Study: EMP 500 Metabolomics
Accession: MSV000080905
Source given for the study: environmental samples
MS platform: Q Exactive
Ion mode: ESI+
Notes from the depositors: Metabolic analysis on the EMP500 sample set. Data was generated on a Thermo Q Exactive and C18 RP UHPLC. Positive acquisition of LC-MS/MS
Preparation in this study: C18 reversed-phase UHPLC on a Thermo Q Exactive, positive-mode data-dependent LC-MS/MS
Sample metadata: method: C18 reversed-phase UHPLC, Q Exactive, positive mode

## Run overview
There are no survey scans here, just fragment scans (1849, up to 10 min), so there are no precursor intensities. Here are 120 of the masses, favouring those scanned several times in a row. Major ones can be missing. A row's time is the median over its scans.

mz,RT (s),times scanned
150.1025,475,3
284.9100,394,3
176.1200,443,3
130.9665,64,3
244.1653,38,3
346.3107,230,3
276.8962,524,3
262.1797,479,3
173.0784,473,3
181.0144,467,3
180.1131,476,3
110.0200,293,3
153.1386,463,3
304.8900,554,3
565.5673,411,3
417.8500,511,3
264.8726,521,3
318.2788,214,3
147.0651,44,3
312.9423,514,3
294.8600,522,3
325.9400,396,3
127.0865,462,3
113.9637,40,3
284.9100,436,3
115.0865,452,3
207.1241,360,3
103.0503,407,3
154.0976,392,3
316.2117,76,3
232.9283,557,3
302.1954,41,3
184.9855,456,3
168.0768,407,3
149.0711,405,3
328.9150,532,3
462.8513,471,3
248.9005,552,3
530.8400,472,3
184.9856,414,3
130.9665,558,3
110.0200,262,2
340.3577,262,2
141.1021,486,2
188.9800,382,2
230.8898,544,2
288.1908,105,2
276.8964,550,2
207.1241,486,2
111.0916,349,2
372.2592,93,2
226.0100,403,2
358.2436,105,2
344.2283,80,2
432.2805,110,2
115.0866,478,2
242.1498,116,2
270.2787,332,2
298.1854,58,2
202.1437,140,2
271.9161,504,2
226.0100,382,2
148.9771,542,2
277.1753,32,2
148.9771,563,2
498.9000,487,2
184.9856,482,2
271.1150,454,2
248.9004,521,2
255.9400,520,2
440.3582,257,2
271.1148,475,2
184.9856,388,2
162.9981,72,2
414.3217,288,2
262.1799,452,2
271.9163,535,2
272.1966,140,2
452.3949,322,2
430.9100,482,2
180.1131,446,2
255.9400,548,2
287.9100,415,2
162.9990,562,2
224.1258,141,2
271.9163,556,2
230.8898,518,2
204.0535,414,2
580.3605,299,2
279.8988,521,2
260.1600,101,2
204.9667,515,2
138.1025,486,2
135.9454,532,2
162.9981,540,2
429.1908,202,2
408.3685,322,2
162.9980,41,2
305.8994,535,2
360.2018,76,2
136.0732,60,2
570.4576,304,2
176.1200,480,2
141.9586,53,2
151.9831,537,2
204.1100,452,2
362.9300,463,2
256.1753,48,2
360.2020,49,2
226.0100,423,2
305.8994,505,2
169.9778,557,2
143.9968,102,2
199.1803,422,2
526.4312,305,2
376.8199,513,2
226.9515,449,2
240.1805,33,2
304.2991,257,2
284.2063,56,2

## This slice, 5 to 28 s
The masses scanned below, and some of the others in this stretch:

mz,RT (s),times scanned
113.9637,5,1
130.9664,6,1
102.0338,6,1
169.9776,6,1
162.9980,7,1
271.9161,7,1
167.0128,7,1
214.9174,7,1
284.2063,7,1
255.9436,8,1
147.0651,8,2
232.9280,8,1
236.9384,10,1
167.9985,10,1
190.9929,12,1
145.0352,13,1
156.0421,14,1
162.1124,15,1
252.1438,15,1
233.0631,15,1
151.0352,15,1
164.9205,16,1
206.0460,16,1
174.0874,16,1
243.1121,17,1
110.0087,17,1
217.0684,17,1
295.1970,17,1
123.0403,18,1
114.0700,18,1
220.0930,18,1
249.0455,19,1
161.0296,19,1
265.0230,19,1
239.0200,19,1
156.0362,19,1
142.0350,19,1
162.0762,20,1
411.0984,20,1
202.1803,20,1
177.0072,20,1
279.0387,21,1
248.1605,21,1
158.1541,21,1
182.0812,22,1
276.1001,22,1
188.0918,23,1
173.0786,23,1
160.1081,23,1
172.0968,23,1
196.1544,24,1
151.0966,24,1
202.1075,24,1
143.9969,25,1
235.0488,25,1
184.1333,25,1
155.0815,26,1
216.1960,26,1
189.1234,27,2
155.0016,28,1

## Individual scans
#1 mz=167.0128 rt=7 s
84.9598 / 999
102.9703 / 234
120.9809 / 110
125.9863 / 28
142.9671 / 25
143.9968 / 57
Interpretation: Reads as inorganic or metal-containing ion. (p = 0.80)

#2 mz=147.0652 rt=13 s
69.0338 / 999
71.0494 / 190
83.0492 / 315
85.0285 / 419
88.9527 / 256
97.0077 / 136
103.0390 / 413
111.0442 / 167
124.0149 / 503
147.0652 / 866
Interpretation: Composition C6H11O4+; not identified further. (p = 1.00).
Possible structures (probability):
  Isosorbide, OC1COC2C(O)COC12 as [M+H]+ (0.21)
  1,5-anhydro-glucitol, OCC1OCC(O)C(O)C1O as [M+H-H2O]+ (0.08)
  Arabino-2-deoxyhexose, OCC1OC(O)CC(O)C1O as [M+H-H2O]+ (0.07)
  2-[(1R)-1,2-dihydroxyethyl]oxolane-3,4-diol, OCC(O)C1OCC(O)C1O as [M+H-H2O]+ (0.05)
  5-[(1R)-1,2-dihydroxyethyl]oxolane-2,4-diol, OCC(O)C1OC(O)CC1O as [M+H-H2O]+ (0.03)
  none of these (0.56)
Peak assignments:
  147.0652 precursor
  111.0442 C6H7O2+ loss of 2 H2O
  103.0390 C4H7O3+ loss of C2H4O
  85.0285 C4H5O2+ loss of C2H6O2
  83.0492 C5H7O+ loss of CH2O2 + H2O
  71.0494 C4H7O+ loss of C2H4O3
  69.0338 C4H5O+ loss of C2H6O3

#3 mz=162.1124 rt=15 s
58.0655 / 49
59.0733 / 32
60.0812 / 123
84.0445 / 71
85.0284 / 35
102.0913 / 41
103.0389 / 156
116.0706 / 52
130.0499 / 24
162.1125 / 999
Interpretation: Composition C7H16NO3+; not identified further. (p = 1.00).
Peak assignments:
  162.1125 precursor
  116.0706 C5H10NO2+ loss of C2H6O
  103.0389 C4H7O3+ loss of C3H9N
  102.0913 C5H12NO+ loss of C2H4O2
  85.0284 C4H5O2+
  84.0445 C4H6NO+
  60.0812 C3H10N+
  58.0655 C3H8N+

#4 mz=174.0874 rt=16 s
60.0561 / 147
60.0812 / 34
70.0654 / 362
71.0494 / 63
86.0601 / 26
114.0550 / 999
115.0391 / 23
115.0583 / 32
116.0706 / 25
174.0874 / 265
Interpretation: Composition C6H12N3O3+; not identified further. (p = 0.96).
Peak assignments:
  174.0874 precursor
  114.0550 C5H8NO2+ loss of CH4N2O
  71.0494 C4H7O+
  70.0654 C4H8N+

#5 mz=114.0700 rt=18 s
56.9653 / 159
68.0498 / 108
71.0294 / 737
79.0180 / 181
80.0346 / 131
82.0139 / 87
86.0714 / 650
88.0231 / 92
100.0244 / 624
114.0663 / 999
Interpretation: No confident match or formula.

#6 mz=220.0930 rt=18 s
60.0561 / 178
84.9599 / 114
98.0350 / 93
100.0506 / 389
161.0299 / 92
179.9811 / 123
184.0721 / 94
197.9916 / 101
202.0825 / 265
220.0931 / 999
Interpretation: Best ion formula, uncertain: C7H14N3O5+. (p = 0.59).
Possible structures for C7H13N3O5 [M+H]+ (probability):
  1D-1-guanidino-1-deoxy-3-dehydro-scyllo-inositol, N=C(N)NC1C(O)C(=O)C(O)C(O)C1O (0.38)
  none of these (0.62)
Peak assignments:
  220.0931 precursor
  202.0825 C7H12N3O4+ loss of H2O
  100.0506 C3H6N3O+
  98.0350 C3H4N3O+

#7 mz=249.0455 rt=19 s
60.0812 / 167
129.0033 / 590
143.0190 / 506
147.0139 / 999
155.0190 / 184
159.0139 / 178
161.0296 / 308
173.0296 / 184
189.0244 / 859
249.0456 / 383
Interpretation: Losses from the precursor: C2H4O2 to 189.0244.

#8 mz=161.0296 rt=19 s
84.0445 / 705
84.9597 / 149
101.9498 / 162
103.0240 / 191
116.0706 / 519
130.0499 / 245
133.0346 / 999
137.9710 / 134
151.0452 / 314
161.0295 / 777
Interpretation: Losses from the precursor: CO to 133.0346.

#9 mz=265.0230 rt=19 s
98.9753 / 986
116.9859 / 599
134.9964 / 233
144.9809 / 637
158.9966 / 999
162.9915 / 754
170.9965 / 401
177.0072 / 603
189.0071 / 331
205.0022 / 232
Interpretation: Reads as calcium adduct ion (CaC7H13O8+). (p = 0.92)

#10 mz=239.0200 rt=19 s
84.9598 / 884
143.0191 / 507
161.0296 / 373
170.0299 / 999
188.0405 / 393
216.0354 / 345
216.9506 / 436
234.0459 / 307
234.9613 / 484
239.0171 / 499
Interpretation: No annotation.

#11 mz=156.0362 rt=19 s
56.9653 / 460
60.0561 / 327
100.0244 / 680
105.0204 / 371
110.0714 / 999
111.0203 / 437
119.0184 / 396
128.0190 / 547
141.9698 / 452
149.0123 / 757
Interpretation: No annotation.

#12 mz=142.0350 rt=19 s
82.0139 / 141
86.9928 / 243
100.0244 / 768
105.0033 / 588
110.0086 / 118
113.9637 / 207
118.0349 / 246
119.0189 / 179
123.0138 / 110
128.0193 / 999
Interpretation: Reads as magnesium adduct ion (MgC4H8NO3+). (p = 0.70)

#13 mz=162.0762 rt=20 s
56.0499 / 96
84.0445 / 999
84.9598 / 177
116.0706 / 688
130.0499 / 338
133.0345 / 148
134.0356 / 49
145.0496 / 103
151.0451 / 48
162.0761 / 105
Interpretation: Likely Glutamic acid gamma methyl ester, COC(=O)CCC(N)C(=O)O (C6H11NO4, [M+H]+). (p = 0.84).
Possible structures for C6H11NO4 [M+H]+ (probability):
  Glutamic acid gamma methyl ester, COC(=O)CCC(N)C(=O)O (0.84)
  none of these (0.16)
Peak assignments:
  162.0761 precursor
  145.0496 C6H9O4+ loss of NH3
  130.0499 C5H8NO3+ loss of CH4O
  116.0706 C5H10NO2+ loss of CH2O2
  84.0445 C4H6NO+ loss of C2H6O3
  56.0499 C3H6N+

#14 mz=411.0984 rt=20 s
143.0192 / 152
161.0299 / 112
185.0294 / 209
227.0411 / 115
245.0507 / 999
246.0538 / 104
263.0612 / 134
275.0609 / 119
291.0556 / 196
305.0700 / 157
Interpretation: Formula candidates: C12H19N4O12+, score 0.11.

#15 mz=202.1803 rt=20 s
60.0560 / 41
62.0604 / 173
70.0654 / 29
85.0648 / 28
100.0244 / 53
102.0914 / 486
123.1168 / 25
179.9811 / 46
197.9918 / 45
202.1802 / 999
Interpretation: Likely formula C11H23NO2 ([M+H]+, ion C11H24NO2+). A better scan would help confirm this. (p = 0.77).
Possible structures for C11H23NO2 [M+H]+ (probability):
  4-Hydroxy-1-(2-hydroxyethyl)-2,2,6,6-tetramethylpiperidine, CC1(C)CC(O)CC(C)(C)N1CCO (0.16)
  none of these (0.84)
Peak assignments:
  202.1802 precursor
  123.1168 C9H15+
  102.0914 C5H12NO+
  85.0648 C5H9O+
  70.0654 C4H8N+
  62.0604 C2H8NO+

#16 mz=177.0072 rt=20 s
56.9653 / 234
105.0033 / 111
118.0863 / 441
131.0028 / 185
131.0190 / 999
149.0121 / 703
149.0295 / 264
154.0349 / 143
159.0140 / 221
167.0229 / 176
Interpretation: Reads as calcium adduct ion (CaC4H9O5+). A better scan would help confirm this. (p = 0.83)

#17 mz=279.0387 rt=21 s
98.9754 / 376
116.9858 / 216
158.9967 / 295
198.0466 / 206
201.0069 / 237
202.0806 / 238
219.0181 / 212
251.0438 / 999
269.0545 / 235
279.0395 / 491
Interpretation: Reads as calcium adduct ion (CaC8H15O8+). (p = 0.87)

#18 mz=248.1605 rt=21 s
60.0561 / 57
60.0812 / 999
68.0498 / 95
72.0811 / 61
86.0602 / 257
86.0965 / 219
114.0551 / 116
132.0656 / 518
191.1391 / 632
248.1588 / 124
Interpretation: Best ion formula, uncertain: C10H22N3O4+. (p = 0.73). Likely class: Carboxylic acids and derivatives.
Peak assignments:
  248.1588 precursor
  191.1391 C8H19N2O3+ loss of C2H3NO
  132.0656 C5H10NO3+
  114.0551 C5H8NO2+
  86.0965 C5H12N+
  86.0602 C4H8NO+
  72.0811 C4H10N+
  68.0498 C4H6N+
  60.0812 C3H10N+

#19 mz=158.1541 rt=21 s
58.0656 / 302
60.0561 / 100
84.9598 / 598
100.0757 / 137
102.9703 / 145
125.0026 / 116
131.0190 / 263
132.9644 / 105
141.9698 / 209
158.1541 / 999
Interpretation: Best ion formula, uncertain: C9H20NO+.

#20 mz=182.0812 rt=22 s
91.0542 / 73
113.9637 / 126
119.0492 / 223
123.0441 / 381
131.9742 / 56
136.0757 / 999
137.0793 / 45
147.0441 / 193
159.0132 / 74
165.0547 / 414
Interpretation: Level 2: Tyrosine | C9H11NO3 | [M+H]+ | NC(Cc1ccc(O)cc1)C(=O)O Isomers are not excluded.
Peak assignments:
  165.0547 C9H9O3+ loss of NH3
  147.0441 C9H7O2+ loss of H2O + NH3
  136.0757 C8H10NO+ loss of CH2O2
  123.0441 C7H7O2+ loss of C2H5NO
  119.0492 C8H7O+ loss of CH5NO2
  91.0542 C7H7+ loss of C2H5NO3

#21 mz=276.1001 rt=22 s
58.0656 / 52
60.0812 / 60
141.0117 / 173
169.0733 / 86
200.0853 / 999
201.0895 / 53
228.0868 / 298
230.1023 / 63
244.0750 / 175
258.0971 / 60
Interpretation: Losses from the precursor: CH4O to 244.0750. By mass alone: 60.0812 C3H10N+, 58.0656 C3H8N+.

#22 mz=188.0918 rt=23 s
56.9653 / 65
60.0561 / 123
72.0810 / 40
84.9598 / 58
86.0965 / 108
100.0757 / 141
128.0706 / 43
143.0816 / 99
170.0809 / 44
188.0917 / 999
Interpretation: Likely formula C8H13NO4 ([M+H]+, ion C8H14NO4+). (p = 0.91).
Possible structures (probability):
  2-(Acetylamino)-2,6-Dideoxy-Alpha-Galactopyranose, CC(=O)NC1C(O)OC(C)C(O)C1O as [M+H-H2O]+ (0.07)
  3-acetamido-4-methyl-2-oxopentanoic acid, CC(=O)NC(C(=O)C(=O)O)C(C)C as [M+H]+ (0.07)
  6-acetamido-2-oxohexanoic acid, CC(=O)NCCCCC(=O)C(=O)O as [M+H]+ (0.05)
  none of these (0.81)
Peak assignments:
  188.0917 precursor
  170.0809 C8H12NO3+ loss of H2O
  128.0706 C6H10NO2+ loss of C2H4O2
  100.0757 C5H10NO+ loss of C3H4O3
  86.0965 C5H12N+
  72.0810 C4H10N+

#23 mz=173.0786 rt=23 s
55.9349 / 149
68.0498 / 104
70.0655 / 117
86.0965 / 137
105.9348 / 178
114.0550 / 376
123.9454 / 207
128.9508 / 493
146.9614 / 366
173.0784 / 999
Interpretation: By mass alone: 114.0550 C5H8NO2+, 70.0655 C4H8N+, 68.0498 C4H6N+.

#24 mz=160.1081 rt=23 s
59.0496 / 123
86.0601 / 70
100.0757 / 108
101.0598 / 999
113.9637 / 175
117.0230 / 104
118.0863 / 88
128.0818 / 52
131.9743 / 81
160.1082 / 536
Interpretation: Likely formula C6H13N3O2 ([M+H]+, ion C6H14N3O2+). (p = 0.97).
Possible structures for C6H13N3O2 [M+H]+ (probability):
  Guanidinobutyric acid methyl ester, COC(=O)CCCNC(=N)N (0.37)
  delta-guanidinovaleric acid, N=C(N)NCCCCC(=O)O (0.07)
  none of these (0.56)
Peak assignments:
  160.1082 precursor
  128.0818 C5H10N3O+ loss of CH4O
  118.0863 C5H12NO2+ loss of CH2N2
  101.0598 C5H9O2+ loss of CH5N3
  100.0757 C5H10NO+ loss of CH4N2O
  86.0601 C4H8NO+ loss of C2H6N2O
  59.0496 C3H7O+

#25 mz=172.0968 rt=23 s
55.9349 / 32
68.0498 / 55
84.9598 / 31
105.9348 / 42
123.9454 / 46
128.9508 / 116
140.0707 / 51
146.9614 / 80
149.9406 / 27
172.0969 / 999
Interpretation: Best ion formula, uncertain: C8H14NO3+.

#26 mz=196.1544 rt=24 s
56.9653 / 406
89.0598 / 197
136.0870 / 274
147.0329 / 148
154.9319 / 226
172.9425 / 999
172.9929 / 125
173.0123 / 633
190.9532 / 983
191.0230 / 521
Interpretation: Best ion formula, uncertain: C8H22NO4+. Much of the strong signal is not assigned to this ion.

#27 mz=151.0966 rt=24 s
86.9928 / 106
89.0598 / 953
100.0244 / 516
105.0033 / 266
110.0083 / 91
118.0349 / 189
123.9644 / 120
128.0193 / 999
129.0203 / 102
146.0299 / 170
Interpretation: Composition C6H15O4+; not identified further. Much of the strong signal is not assigned to this ion.

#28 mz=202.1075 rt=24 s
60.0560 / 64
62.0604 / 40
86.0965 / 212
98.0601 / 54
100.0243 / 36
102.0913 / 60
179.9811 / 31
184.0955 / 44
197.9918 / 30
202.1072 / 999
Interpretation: Likely formula C9H15NO4 ([M+H]+, ion C9H16NO4+). (p = 0.77).
Peak assignments:
  202.1072 precursor
  102.0913 C5H12NO+
  98.0601 C5H8NO+
  86.0965 C5H12N+
  62.0604 C2H8NO+

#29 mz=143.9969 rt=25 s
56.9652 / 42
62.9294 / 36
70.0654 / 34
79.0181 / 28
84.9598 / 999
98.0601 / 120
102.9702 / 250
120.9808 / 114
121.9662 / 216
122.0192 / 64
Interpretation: Reads as inorganic or metal-containing ion. (p = 0.80)

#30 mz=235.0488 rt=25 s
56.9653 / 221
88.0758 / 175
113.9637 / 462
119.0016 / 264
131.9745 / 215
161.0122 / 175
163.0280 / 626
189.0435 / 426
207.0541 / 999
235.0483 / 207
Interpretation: Reads as metal adduct ion. (p = 0.59)

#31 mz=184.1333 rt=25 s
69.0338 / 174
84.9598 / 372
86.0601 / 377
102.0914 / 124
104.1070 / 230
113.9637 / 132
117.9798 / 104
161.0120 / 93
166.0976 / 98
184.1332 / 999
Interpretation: Best ion formula, uncertain: C10H18NO2+.

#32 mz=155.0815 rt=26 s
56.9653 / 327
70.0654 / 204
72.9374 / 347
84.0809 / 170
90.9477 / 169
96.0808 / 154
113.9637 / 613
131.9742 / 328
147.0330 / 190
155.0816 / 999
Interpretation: Likely formula C7H10N2O2 ([M+H]+, ion C7H11N2O2+). Much of the strong signal is not assigned to this ion.

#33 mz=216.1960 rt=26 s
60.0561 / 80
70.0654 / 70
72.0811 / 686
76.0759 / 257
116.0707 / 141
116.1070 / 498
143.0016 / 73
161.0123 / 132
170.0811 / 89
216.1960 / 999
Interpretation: Likely formula C12H25NO2 ([M+H]+, ion C12H26NO2+). (p = 0.92).
Possible structures (probability):
  1-(2-hydroxypropyl)-2,2,6,6-tetramethylpiperidin-4-ol, CC(O)CN1C(C)(C)CC(O)CC1(C)C as [M+H]+ (0.15)
  1-(3-hydroxypropyl)-2,2,6,6-tetramethylpiperidin-4-ol, CC1(C)CC(O)CC(C)(C)N1CCCO as [M+H]+ (in silico) (0.08)
  CC1(C)CC(O)CC(C)(C)[N+]1(C)CCO as [M]+ (0.03)
  none of these (0.74)
Peak assignments:
  216.1960 precursor
  116.1070 C6H14NO+
  116.0707 C5H10NO2+
  76.0759 C3H10NO+
  72.0811 C4H10N+
  70.0654 C4H8N+

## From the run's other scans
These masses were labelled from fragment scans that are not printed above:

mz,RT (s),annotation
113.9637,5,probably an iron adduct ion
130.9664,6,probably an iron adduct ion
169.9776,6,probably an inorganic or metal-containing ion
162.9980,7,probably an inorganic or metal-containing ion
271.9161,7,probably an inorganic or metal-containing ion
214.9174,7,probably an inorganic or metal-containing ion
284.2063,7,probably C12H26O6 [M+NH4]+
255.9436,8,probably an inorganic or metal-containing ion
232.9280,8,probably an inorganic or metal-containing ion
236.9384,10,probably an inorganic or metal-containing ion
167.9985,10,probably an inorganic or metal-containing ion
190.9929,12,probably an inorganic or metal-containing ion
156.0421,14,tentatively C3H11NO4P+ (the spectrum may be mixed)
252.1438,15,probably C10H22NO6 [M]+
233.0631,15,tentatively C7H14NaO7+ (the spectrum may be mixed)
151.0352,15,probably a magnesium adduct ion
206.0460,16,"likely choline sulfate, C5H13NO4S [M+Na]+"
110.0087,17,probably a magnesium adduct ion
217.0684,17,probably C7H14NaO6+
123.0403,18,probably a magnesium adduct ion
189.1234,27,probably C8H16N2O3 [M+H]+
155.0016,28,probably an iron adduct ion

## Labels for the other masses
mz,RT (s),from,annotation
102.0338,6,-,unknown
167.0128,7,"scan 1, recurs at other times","probably an inorganic or metal-containing ion (perhaps background, or a peak's tail)"
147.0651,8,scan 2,C6H11O4+
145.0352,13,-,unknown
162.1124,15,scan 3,C7H16NO3+
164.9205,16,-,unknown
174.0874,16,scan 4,C6H12N3O3+
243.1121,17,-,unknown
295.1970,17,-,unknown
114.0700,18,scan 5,unknown
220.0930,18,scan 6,tentatively C7H14N3O5+
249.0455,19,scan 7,unknown
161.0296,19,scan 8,unknown
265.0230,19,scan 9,probably a calcium adduct ion
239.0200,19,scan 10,unknown
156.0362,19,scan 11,unknown
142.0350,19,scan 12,probably a magnesium adduct ion
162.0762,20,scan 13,"likely Glutamic acid gamma methyl ester, C6H11NO4 [M+H]+"
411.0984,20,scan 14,unknown
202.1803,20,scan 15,probably C11H23NO2 [M+H]+
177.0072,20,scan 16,probably a calcium adduct ion
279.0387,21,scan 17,probably a calcium adduct ion
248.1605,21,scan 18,tentatively C10H22N3O4+
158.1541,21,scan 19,tentatively C9H20NO+
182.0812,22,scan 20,"putatively Tyrosine, C9H11NO3 [M+H]+"
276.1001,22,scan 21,unknown
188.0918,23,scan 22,probably C8H13NO4 [M+H]+
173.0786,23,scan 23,unknown
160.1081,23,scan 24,probably C6H13N3O2 [M+H]+
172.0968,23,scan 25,tentatively C8H14NO3+
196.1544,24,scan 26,tentatively C8H22NO4+ (the spectrum may be mixed)
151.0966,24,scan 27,probably C6H15O4+ (the spectrum may be mixed)
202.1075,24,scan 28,probably C9H15NO4 [M+H]+
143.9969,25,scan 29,probably an inorganic or metal-containing ion
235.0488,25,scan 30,probably a metal adduct ion
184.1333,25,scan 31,tentatively C10H18NO2+
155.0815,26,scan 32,probably C7H10N2O2 [M+H]+ (the spectrum may be mixed)
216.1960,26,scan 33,probably C12H25NO2 [M+H]+